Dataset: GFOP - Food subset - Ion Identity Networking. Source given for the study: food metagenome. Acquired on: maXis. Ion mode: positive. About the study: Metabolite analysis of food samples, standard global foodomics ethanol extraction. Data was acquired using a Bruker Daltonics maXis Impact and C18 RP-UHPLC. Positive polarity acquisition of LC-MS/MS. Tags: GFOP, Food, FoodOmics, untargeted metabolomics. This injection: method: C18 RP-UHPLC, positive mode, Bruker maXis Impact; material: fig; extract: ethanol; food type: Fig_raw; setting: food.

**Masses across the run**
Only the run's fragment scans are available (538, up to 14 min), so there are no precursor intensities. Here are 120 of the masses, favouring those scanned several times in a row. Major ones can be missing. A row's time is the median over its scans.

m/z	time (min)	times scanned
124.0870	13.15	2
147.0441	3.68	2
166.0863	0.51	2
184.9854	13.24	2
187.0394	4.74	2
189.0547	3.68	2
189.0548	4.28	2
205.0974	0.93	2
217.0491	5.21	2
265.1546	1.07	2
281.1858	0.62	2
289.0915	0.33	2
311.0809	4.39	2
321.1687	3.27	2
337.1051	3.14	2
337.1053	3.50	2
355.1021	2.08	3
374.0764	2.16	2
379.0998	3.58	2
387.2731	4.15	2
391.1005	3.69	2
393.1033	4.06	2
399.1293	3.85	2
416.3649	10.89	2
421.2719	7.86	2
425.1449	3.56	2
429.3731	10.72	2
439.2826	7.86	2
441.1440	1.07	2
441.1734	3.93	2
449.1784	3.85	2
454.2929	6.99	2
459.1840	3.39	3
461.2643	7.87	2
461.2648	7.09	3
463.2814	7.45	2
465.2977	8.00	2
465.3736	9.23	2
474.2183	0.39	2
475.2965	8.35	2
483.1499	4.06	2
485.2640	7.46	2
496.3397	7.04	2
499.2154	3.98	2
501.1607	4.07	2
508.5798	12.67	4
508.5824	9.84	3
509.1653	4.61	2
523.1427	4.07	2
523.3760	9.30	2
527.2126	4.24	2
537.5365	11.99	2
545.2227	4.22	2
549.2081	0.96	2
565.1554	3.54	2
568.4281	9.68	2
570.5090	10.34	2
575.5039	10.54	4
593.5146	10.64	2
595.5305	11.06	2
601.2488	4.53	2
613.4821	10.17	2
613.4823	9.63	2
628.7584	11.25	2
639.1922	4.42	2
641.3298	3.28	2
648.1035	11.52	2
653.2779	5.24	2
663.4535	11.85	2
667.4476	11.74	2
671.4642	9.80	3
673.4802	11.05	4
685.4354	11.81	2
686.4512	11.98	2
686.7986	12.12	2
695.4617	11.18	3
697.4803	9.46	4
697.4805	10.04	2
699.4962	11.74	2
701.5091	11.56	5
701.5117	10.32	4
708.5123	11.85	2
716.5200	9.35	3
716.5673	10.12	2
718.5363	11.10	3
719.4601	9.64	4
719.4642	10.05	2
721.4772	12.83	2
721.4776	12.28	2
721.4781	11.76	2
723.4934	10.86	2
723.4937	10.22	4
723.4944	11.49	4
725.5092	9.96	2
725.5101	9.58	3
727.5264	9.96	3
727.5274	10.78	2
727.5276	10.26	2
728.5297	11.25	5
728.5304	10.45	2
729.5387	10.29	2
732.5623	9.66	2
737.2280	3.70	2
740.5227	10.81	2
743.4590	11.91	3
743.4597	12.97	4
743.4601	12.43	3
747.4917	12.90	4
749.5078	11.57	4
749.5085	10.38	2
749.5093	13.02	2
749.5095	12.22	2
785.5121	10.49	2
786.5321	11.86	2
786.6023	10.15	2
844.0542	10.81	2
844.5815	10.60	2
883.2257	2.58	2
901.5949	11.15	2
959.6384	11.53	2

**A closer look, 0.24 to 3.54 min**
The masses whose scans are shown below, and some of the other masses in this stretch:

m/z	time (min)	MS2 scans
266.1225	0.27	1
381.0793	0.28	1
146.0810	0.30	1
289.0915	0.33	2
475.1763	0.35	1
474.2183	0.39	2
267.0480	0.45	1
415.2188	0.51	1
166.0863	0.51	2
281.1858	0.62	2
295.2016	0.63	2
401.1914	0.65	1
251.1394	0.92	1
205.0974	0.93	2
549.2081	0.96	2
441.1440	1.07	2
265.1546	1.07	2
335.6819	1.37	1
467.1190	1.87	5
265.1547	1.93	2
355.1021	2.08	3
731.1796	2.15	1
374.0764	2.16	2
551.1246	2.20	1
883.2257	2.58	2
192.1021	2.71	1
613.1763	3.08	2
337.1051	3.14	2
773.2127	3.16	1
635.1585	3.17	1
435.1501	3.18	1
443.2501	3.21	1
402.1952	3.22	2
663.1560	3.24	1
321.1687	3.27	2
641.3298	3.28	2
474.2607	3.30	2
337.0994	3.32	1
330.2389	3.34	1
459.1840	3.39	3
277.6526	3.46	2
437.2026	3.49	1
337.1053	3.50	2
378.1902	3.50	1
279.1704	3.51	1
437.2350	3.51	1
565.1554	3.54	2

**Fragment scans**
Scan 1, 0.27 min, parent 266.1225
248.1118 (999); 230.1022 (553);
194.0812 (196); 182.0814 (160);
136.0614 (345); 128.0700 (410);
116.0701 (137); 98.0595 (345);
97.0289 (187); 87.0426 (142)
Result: Ion C10H20NO7+, likely [M+H]+ of C10H19NO7; structure open. Likely class: Carboxylic acids and derivatives.
Annotated peaks:
97.0289 C5H5O2+
98.0595 C5H8NO+
116.0701 C5H10NO2+
128.0700 C6H10NO2+
136.0614 C4H10NO4+
182.0814 C9H12NO3+
194.0812 C10H12NO3+
230.1022 C10H16NO5+
Ranked candidates for C10H19NO7 [M+H]+:
1-[(3-carboxypropyl)amino]-1-deoxy-fructofuranose, O=C(O)CCCNCC1(O)OC(CO)C(O)C1O (0.30)
O=C(O)CCCNCC1(O)OCC(O)C(O)C1O (0.09)
O=C(O)CCCNC1C(O)OC(CO)C(O)C1O (0.06)
O=C(O)CCCNCC(=O)C(O)C(O)C(O)CO (0.04)
O=C(O)CCCNCC1OC(O)(CO)C(O)C1O (0.03)
none of these (0.48)

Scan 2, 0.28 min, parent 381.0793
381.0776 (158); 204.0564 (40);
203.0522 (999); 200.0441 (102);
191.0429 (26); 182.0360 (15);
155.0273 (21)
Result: Ion C15H18NaO10+, likely [M+Na]+ of C15H18O10; structure open. A better scan would help confirm this.
Annotated peaks:
200.0441 C10H9NaO3+•
203.0522 C6H12NaO6+
381.0776 C15H18NaO10+ precursor

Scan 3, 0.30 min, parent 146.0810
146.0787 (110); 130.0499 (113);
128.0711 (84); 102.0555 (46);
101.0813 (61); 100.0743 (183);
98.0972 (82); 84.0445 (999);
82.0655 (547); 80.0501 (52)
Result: Ion formula C6H12NO3+; adduct and structure open. Likely class: Carboxylic acids and derivatives.
Annotated peaks:
80.0501 C5H6N+
82.0655 C5H8N+
84.0445 C4H6NO+
102.0555 C4H8NO2+
128.0711 C6H10NO2+
130.0499 C5H8NO3+

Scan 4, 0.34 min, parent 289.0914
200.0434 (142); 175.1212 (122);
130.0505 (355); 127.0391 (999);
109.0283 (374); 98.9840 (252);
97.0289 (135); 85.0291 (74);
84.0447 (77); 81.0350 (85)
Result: Ion formula C12H17O8+; adduct and structure open.
Annotated peaks:
85.0291 C4H5O2+
97.0289 C5H5O2+
109.0283 C6H5O2+
127.0391 C6H7O3+

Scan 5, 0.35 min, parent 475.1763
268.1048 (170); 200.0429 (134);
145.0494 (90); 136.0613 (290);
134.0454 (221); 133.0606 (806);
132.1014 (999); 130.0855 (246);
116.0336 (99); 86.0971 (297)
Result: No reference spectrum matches. No formula scored well.

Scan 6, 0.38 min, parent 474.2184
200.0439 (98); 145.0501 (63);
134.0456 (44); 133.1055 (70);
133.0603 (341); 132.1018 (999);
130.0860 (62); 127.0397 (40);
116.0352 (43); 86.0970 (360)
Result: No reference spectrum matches. No formula scored well. Low-mass fragments fit 132.1018 C6H14NO2+, 130.0860 C6H12NO2+, 86.0970 C5H12N+. Commonly read as 86.0970 (leucine or isoleucine immonium), though other structures fit.

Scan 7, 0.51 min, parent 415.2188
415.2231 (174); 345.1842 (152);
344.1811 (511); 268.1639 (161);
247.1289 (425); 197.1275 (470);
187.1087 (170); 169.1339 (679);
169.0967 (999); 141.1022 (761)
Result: Ion C18H31N4O7+, likely [M+H]+ of C18H30N4O7; structure open. Likely class: Polypeptides.
Annotated peaks:
141.1022 C7H13N2O+
169.0967 C8H13N2O2+
169.1339 C9H17N2O+
187.1087 C8H15N2O3+
197.1275 C10H17N2O2+
247.1289 C10H19N2O5+
344.1811 C15H26N3O6+
415.2231 C18H31N4O7+ precursor
Ranked candidates for C18H30N4O7 [M+H]+:
CC(N)C(=O)N1CCCC1C(=O)NC(C(=O)NC(CCC(=O)O)C(=O)O)C(C)C (in silico) (0.16)
none of these (0.84)

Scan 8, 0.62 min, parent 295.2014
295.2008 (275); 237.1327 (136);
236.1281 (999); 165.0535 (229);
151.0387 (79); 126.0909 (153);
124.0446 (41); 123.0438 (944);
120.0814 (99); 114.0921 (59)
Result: Ion formula C16H27N2O3+; adduct and structure open.
Annotated peaks:
114.0921 C6H12NO+
120.0814 C8H10N+
123.0438 C7H7O2+
126.0909 C7H12NO+
151.0387 C8H7O3+
236.1281 C13H18NO3+
295.2008 C16H27N2O3+ precursor
Ranked candidates for C16H27N2O3 [M]+:
C[N+](C)(C)CCCCNC(=O)CCc1ccc(O)c(O)c1 (in silico) (0.12)
none of these (0.88)

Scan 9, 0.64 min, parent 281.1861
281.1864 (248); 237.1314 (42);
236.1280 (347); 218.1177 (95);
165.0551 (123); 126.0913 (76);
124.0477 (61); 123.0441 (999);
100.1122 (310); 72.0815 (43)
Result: Ion C15H25N2O3+, likely [M+H]+ of C15H24N2O3; structure open. Likely class: Phenols.
Annotated peaks:
72.0815 C4H10N+
100.1122 C6H14N+
123.0441 C7H7O2+
126.0913 C7H12NO+
165.0551 C9H9O3+
218.1177 C13H16NO2+
236.1280 C13H18NO3+
281.1864 C15H25N2O3+ precursor

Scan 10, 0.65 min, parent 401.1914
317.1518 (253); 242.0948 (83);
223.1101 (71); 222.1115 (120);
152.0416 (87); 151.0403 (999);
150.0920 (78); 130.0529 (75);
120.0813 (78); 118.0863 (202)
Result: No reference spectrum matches. No formula scored well. Low-mass fragments fit 150.0920 C9H12NO+, 120.0813 C8H10N+, 118.0863 C5H12NO2+.

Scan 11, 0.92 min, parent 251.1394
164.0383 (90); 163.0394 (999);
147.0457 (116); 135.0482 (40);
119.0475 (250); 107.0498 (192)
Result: Tentatively Caffeoyl putrescin, NCCCCNC(=O)C=Cc1ccc(O)c(O)c1 or a related isomer (C13H18N2O3, [M+H]+).
Annotated peaks:
107.0498 C7H7O+
163.0394 C9H7O3+
Ranked candidates for C13H18N2O3 [M+H]+:
Caffeoyl putrescin, NCCCCNC(=O)C=Cc1ccc(O)c(O)c1 (0.20)
none of these (0.80)

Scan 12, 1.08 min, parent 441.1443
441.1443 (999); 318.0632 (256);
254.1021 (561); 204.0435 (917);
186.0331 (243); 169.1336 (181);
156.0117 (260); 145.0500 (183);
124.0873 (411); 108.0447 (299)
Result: Likely Cc1cc(C)nc(NS(=O)(=O)c2ccc(NC3OC(CO)C(O)C(O)C3O)cc2)n1 (C18H24N4O7S, [M+H]+). Likely class: Benzene and substituted derivatives.
Annotated peaks:
108.0447 C6H6NO+
124.0873 C6H10N3+
156.0117 C6H6NO2S+
169.1336 C9H17N2O+
254.1021 C12H16NO5+
441.1443 C18H25N4O7S+ precursor
Ranked candidates for C18H24N4O7S [M+H]+:
Cc1cc(C)nc(NS(=O)(=O)c2ccc(NC3OC(CO)C(O)C(O)C3O)cc2)n1 (0.74)
none of these (0.26)

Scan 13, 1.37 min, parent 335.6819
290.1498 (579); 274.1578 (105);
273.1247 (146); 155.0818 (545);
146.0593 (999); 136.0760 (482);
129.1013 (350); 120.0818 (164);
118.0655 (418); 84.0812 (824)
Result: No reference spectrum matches. No formula scored well. Low-mass fragments fit 118.0655 C8H8N+, 84.0812 C5H10N+. Commonly read as 84.0812 (lysine or pipecolate immonium), though other structures fit.

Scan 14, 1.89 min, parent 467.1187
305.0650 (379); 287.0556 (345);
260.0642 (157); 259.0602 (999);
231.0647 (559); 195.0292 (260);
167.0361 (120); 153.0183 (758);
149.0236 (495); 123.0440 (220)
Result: [M+H]+ of C21H22O12: Taxifolin 7-glucoside, O=C1c2c(O)cc(OC3OC(CO)C(O)C(O)C3O)cc2OC(c2ccc(O)c(O)c2)C1O, or an isomer much like it. Likely class: Flavonoids.
Annotated peaks:
123.0440 C7H7O2+
149.0236 C8H5O3+
153.0183 C7H5O4+
195.0292 C9H7O5+
231.0647 C13H11O4+
259.0602 C14H11O5+
287.0556 C15H11O6+
305.0650 C15H13O7+
Ranked candidates for C21H22O12 [M+H]+:
Taxifolin 7-glucoside, O=C1c2c(O)cc(OC3OC(CO)C(O)C(O)C3O)cc2OC(c2ccc(O)c(O)c2)C1O (0.09)
Taxifolin-3-glucoside, O=C1c2c(O)cc(O)cc2OC(c2ccc(O)c(O)c2)C1OC1OC(CO)C(O)C(O)C1O (0.05)
O=C1c2c(O)cc(O)cc2OC(c2ccc(O)c(OC3OC(CO)C(O)C(O)C3O)c2)C1O (0.04)
none of these (0.82)

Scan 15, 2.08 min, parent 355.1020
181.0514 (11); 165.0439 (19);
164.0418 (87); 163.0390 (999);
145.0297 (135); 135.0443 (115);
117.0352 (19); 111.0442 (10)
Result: Level 2: Chlorogenic Acid | C16H18O9 | [M+H]+ | O=C(C=Cc1ccc(O)c(O)c1)OC1CC(O)(C(=O)O)CC(O)C1O The isomer Cryptochlorogenic acid (O=C(C=Cc1ccc(O)c(O)c1)OC1C(O)CC(O)(C(=O)O)CC1O) fits about as well. Class: Organic oxygen compounds / Organooxygen compounds.
Annotated peaks:
135.0443 C8H7O2+
163.0390 C9H7O3+

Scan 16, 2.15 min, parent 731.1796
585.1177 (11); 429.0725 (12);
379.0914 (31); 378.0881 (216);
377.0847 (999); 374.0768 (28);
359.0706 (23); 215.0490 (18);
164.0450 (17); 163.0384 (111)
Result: Elutes with scan 15, and together they fit one molecule, C16H18O9, as [M+H]+ there and [2M+Na]+ here. The ion is then C32H36NaO18+.
Annotated peaks:
163.0384 C9H7O3+
377.0847 C16H18NaO9+

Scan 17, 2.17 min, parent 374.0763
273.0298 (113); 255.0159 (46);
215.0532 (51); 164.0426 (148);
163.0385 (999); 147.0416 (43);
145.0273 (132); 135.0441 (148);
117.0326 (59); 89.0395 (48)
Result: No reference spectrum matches. No formula scored well.

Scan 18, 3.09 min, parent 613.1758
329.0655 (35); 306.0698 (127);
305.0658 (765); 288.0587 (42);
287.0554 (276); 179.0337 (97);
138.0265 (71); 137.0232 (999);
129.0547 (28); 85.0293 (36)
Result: Ion formula C27H33O16+; adduct and structure open.
Annotated peaks:
137.0232 C7H5O3+
179.0337 C9H7O4+
287.0554 C15H11O6+
305.0658 C15H13O7+

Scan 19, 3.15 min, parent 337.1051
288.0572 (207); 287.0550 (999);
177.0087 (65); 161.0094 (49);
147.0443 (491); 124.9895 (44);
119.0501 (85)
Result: Best ion formula, uncertain: C18H18NaO5+. A better scan would help confirm this. Some main peaks are unassigned, so the spectrum may be mixed.

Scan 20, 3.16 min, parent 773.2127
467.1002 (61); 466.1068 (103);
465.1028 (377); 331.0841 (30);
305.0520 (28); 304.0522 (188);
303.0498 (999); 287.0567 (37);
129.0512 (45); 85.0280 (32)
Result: Ion C33H41O21+, likely [M+H]+ of C33H40O21; structure open. Likely class: Flavonoids.
Annotated peaks:
303.0498 C15H11O7+
465.1028 C21H21O12+
Ranked candidates for C33H40O21 [M+H]+:
CC1OC(OC2C(Oc3c(-c4ccc(O)c(O)c4)oc4cc(OC5OC(CO)C(O)C(O)C5O)cc(O)c4c3=O)OC(CO)C(O)C2O)C(O)C(O)C1O (0.08)
CC1OC(OCC2OC(Oc3c(-c4ccc(O)cc4)oc4cc(O)c(OC5OC(CO)C(O)C(O)C5O)c(O)c4c3=O)C(O)C(O)C2O)C(O)C(O)C1O (0.04)
CC1OC(OCC2OC(Oc3cc(O)c4c(=O)c(OC5OC(CO)C(O)C(O)C5O)c(-c5ccc(O)c(O)c5)oc4c3)C(O)C(O)C2O)C(O)C(O)C1O (0.03)
none of these (0.85)

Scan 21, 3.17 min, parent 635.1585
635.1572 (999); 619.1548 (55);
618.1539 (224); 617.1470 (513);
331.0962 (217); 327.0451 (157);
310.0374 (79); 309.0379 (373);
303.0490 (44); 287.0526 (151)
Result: Ion C27H32NaO16+, likely [M+Na]+ of C27H32O16; structure open.
Annotated peaks:
287.0526 C13H12NaO6+
303.0490 C15H11O7+
309.0379 C15H10NaO6+
331.0962 C21H15O4+
617.1470 C27H30NaO15+
618.1539 C27H31NaO15+•
635.1572 C27H32NaO16+ precursor

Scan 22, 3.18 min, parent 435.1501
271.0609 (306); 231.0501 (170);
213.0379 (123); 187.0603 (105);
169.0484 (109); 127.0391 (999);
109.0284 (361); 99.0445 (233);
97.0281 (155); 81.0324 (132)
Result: Ion formula C18H27O12+; adduct and structure open.
Annotated peaks:
97.0281 C5H5O2+
99.0445 C5H7O2+
109.0284 C6H5O2+
127.0391 C6H7O3+
187.0603 C8H11O5+
231.0501 C9H11O7+
271.0609 C15H11O5+

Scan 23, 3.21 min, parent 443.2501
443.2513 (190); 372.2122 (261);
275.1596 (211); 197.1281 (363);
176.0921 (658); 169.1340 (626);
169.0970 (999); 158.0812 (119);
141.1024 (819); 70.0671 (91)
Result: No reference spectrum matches. Ranked ion formulas (unconfirmed): C20H35N4O7+ 0.13. Low-mass fragments fit 169.1340 C9H17N2O+, 169.0970 C8H13N2O2+, 158.0812 C7H12NO3+, 141.1024 C7H13N2O+.

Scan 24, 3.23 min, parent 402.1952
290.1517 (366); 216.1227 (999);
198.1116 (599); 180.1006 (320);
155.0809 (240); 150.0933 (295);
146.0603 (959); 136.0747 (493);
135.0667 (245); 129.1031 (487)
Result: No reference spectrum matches. No formula scored well. Low-mass fragments fit 135.0667 C6H7N4+.

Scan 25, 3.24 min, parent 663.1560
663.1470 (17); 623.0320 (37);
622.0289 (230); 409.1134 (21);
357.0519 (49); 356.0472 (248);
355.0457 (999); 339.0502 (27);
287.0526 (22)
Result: Formula only (level 4): C30H30O17, [M+H]+.
Annotated peaks:
355.0457 C18H11O8+

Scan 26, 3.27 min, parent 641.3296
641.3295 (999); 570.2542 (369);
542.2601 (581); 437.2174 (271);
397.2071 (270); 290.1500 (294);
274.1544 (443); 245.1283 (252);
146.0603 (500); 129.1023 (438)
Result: Ion C32H45N6O8+, likely [M+H]+ of C32H44N6O8; structure open.
Annotated peaks:
129.1023 C6H13N2O+
146.0603 C9H8NO+
245.1283 C14H17N2O2+
274.1544 C15H20N3O2+
290.1500 C15H20N3O3+
397.2071 C18H29N4O6+
542.2601 C27H36N5O7+
570.2542 C28H36N5O8+
641.3295 C32H45N6O8+ precursor

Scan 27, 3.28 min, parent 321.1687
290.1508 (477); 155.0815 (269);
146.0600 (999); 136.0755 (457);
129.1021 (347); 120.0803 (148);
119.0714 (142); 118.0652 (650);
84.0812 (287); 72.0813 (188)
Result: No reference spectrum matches. No formula scored well. Low-mass fragments fit 155.0815 C7H11N2O2+, 136.0755 C8H10NO+, 129.1021 C6H13N2O+, 120.0803 C8H10N+, 118.0652 C8H8N+, 84.0812 C5H10N+, 72.0813 C4H10N+. Commonly read as 136.0755 (tyrosine immonium), 84.0812 (lysine or pipecolate immonium), though other structures fit.

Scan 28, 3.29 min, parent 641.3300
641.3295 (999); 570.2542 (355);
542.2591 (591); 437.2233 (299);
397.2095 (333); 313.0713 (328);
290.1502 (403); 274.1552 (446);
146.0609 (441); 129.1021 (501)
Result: Ion C32H45N6O8+, likely [M+H]+ of C32H44N6O8; structure open.
Annotated peaks:
129.1021 C6H13N2O+
146.0609 C9H8NO+
274.1552 C15H20N3O2+
290.1502 C15H20N3O3+
437.2233 C29H29N2O2+
542.2591 C27H36N5O7+
570.2542 C28H36N5O8+
641.3295 C32H45N6O8+ precursor

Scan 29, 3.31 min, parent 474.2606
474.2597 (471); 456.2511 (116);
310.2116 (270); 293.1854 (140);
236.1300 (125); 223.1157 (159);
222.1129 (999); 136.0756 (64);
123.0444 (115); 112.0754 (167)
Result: Tentatively NCCCN(CCCCNC(=O)CCc1ccc(O)c(O)c1)C(=O)CCc1ccc(O)c(O)c1 or a related isomer (C25H35N3O6, [M+H]+). Likely class: Phenols.
Annotated peaks:
112.0754 C6H10NO+
123.0444 C7H7O2+
136.0756 C8H10NO+
222.1129 C12H16NO3+
236.1300 C16H16N2+•
293.1854 C16H25N2O3+
310.2116 C16H28N3O3+
456.2511 C25H34N3O5+
474.2597 C25H36N3O6+ precursor
Ranked candidates for C25H35N3O6 [M+H]+:
NCCCN(CCCCNC(=O)CCc1ccc(O)c(O)c1)C(=O)CCc1ccc(O)c(O)c1 (0.19)
Di-dihydrocaffeoyl spermidine, O=C(CCc1ccc(O)c(O)c1)NCCCCNCCCNC(=O)CCc1ccc(O)c(O)c1 (0.17)
NCCCNCCCCN(C(=O)CCc1ccc(O)c(O)c1)C(=O)CCc1ccc(O)c(O)c1 (0.10)
NCCCCN(CCCNC(=O)CCc1ccc(O)c(O)c1)C(=O)CCc1ccc(O)c(O)c1 (0.10)
none of these (0.44)

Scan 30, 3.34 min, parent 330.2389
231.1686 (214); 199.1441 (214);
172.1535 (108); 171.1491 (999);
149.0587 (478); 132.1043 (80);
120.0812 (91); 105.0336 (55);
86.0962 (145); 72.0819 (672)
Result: Ion C16H32N3O4+, likely [M+H]+ of C16H31N3O4; structure open.
Annotated peaks:
86.0962 C5H12N+
105.0336 C7H5O+
120.0812 C8H10N+
149.0587 C7H7N3O+•
171.1491 C9H19N2O+
199.1441 C10H19N2O2+
Ranked candidates for C16H31N3O4 [M+H]+:
Val-Val-Leu, CC(C)CC(NC(=O)C(NC(=O)C(N)C(C)C)C(C)C)C(=O)O (0.29)
Val-Val-Ile, CCC(C)C(NC(=O)C(NC(=O)C(N)C(C)C)C(C)C)C(=O)O (0.18)
none of these (0.53)

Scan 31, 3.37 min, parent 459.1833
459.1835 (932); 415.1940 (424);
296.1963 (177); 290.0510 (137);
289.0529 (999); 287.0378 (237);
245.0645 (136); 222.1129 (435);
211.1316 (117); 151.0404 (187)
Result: Best ion formula, uncertain: C19H32NaO11+.
Annotated peaks:
287.0378 C9H12NaO9+
289.0529 C9H14NaO9+
415.1940 C18H32NaO9+
459.1835 C19H32NaO11+ precursor

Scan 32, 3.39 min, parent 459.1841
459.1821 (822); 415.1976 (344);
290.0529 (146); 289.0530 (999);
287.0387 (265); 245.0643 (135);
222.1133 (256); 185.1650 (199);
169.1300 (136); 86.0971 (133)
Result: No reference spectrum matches. No formula scored well. Low-mass fragments fit 86.0971 C5H12N+.

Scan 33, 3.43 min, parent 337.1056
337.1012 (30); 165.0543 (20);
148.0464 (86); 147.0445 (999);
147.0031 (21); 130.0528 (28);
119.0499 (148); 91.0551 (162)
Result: Tentatively Diethylene glycol dibenzoate, O=C(OCCOCCOC(=O)c1ccccc1)c1ccccc1 (C18H18O5, [M+Na]+). This ion alone may not settle the call.
Annotated peaks:
91.0551 C7H7+
119.0499 C8H7O+
147.0445 C9H7O2+
337.1012 C18H18NaO5+ precursor

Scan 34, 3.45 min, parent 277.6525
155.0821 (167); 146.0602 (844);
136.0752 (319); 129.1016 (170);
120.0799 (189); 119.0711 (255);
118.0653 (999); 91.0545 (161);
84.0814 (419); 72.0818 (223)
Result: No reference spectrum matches. No formula scored well.

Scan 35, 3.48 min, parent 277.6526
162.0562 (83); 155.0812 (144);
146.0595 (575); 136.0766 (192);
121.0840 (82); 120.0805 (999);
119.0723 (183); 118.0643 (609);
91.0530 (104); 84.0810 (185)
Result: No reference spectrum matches. No formula scored well.

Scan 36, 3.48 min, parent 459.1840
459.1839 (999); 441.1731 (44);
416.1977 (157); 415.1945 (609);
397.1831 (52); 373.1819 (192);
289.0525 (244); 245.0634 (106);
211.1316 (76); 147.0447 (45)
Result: Ion C19H32NaO11+, likely [M+Na]+ of C19H32O11; structure open.
Annotated peaks:
147.0447 C9H7O2+
245.0634 C8H14NaO7+
289.0525 C9H14NaO9+
373.1819 C16H30NaO8+
397.1831 C18H30NaO8+
415.1945 C18H32NaO9+
441.1731 C19H30NaO10+
459.1839 C19H32NaO11+ precursor

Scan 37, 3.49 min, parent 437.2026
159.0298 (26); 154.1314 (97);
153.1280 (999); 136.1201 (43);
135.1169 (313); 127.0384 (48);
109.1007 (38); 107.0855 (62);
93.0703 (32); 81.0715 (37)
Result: Ion C19H33O11+, likely [M+H]+ of C19H32O11; structure open. This ion alone may not settle the call.
Annotated peaks:
107.0855 C8H11+
127.0384 C6H7O3+
135.1169 C10H15+
153.1280 C10H17O+

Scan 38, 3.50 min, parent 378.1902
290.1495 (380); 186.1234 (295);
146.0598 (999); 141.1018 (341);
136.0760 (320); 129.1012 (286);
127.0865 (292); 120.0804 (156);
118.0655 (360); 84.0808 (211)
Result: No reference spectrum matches. No formula scored well. Low-mass fragments fit 136.0760 C8H10NO+, 127.0865 C6H11N2O+, 120.0804 C8H10N+, 118.0655 C8H8N+, 84.0808 C5H10N+. Commonly read as 136.0760 (tyrosine immonium), 120.0804 (phenylalanine immonium), 84.0808 (lysine or pipecolate immonium), though other structures fit.

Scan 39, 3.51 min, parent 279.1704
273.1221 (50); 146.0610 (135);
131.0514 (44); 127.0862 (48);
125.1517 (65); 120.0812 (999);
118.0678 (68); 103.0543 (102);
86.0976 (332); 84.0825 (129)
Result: Best ion formula, uncertain: C15H23N2O3+. The call may need more than this one scan.
Annotated peaks:
103.0543 C8H7+
120.0812 C8H10N+
127.0862 C6H11N2O+
146.0610 C9H8NO+
Ranked candidates for C15H22N2O3 [M+H]+:
H-Leu-Phe-OH, CC(C)CC(N)C(=O)NC(Cc1ccccc1)C(=O)O (0.06)
H-Ile-Phe, CCC(C)C(N)C(=O)NC(Cc1ccccc1)C(=O)O (0.04)
Phenylalanylisoleucine, CCC(C)C(NC(=O)C(N)Cc1ccccc1)C(=O)O (0.04)
H-Phe-Leu-OH, CC(C)CC(NC(=O)C(N)Cc1ccccc1)C(=O)O (0.03)
none of these (0.83)

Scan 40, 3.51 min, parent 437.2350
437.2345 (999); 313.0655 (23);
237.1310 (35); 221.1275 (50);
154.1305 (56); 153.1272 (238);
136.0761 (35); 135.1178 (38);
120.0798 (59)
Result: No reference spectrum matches. No formula scored well. Low-mass fragments fit 153.1272 C10H17O+, 136.0761 C8H10NO+.

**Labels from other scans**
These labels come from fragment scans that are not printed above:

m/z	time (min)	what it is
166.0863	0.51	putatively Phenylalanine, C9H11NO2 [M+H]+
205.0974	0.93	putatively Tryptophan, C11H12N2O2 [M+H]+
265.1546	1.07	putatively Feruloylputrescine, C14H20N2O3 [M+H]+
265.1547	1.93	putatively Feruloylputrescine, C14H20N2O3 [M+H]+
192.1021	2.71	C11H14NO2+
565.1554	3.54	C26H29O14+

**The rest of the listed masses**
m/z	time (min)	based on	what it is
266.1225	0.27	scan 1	probably C10H19NO7 [M+H]+
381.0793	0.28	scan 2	probably C15H18O10 [M+Na]+
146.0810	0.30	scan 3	C6H12NO3+
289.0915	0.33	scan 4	C12H17O8+
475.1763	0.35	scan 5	unknown
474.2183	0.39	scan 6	unknown
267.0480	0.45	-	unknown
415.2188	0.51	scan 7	probably C18H30N4O7 [M+H]+
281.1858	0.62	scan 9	probably C15H24N2O3 [M+H]+
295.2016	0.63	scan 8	C16H27N2O3+
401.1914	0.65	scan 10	unknown
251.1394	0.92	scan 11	tentatively Caffeoyl putrescin or an isomer, C13H18N2O3 [M+H]+
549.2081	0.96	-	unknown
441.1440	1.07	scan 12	likely Cc1cc(C)nc(NS(=O)(=O)c2ccc(NC3OC(CO)C(O)C(O)C3O)cc2)n1, C18H24N4O7S [M+H]+
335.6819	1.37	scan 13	unknown
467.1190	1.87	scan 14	Taxifolin 7-glucoside or an isomer, C21H22O12 [M+H]+
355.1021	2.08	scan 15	putatively Chlorogenic Acid or an isomer, C16H18O9 [M+H]+
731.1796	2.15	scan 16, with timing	probably [2M+Na]+ of the molecule that gives 355.1021 (putatively Chlorogenic Acid or an isomer)
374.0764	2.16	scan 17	unknown
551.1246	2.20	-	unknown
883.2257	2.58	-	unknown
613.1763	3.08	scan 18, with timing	probably [M+H]+ of the molecule that gives 635.1585 (C27H32O16)
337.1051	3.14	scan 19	tentatively C18H18NaO5+ (the spectrum may be mixed)
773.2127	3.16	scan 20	probably C33H40O21 [M+H]+
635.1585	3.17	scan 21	probably C27H32O16 [M+Na]+
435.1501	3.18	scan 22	C18H27O12+
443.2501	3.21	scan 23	unknown
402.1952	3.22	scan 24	unknown
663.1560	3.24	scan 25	probably C30H30O17 [M+H]+
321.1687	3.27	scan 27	unknown
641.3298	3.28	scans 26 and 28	probably C32H44N6O8 [M+H]+
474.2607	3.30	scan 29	tentatively NCCCN(CCCCNC(=O)CCc1ccc(O)c(O)c1)C(=O)CCc1ccc(O)c(O)c1 or an isomer, C25H35N3O6 [M+H]+
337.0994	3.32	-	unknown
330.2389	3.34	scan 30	probably C16H31N3O4 [M+H]+
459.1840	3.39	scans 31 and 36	probably C19H32O11 [M+Na]+
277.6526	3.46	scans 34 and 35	unknown
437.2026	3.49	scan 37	probably C19H32O11 [M+H]+
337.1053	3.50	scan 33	tentatively Diethylene glycol dibenzoate, C18H18O5 [M+Na]+, usually a lab contaminant
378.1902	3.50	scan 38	unknown
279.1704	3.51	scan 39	tentatively C15H23N2O3+
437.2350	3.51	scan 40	unknown

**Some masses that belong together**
- At 2.08 min, 2 masses probably come from one molecule, putatively Chlorogenic Acid or an isomer (C16H18O9): 355.1021 [M+H]+ and 731.1796 [2M+Na]+.
- At 3.17 min, 2 masses probably come from one molecule, C27H32O16: 635.1585 [M+Na]+ and 613.1763 [M+H]+.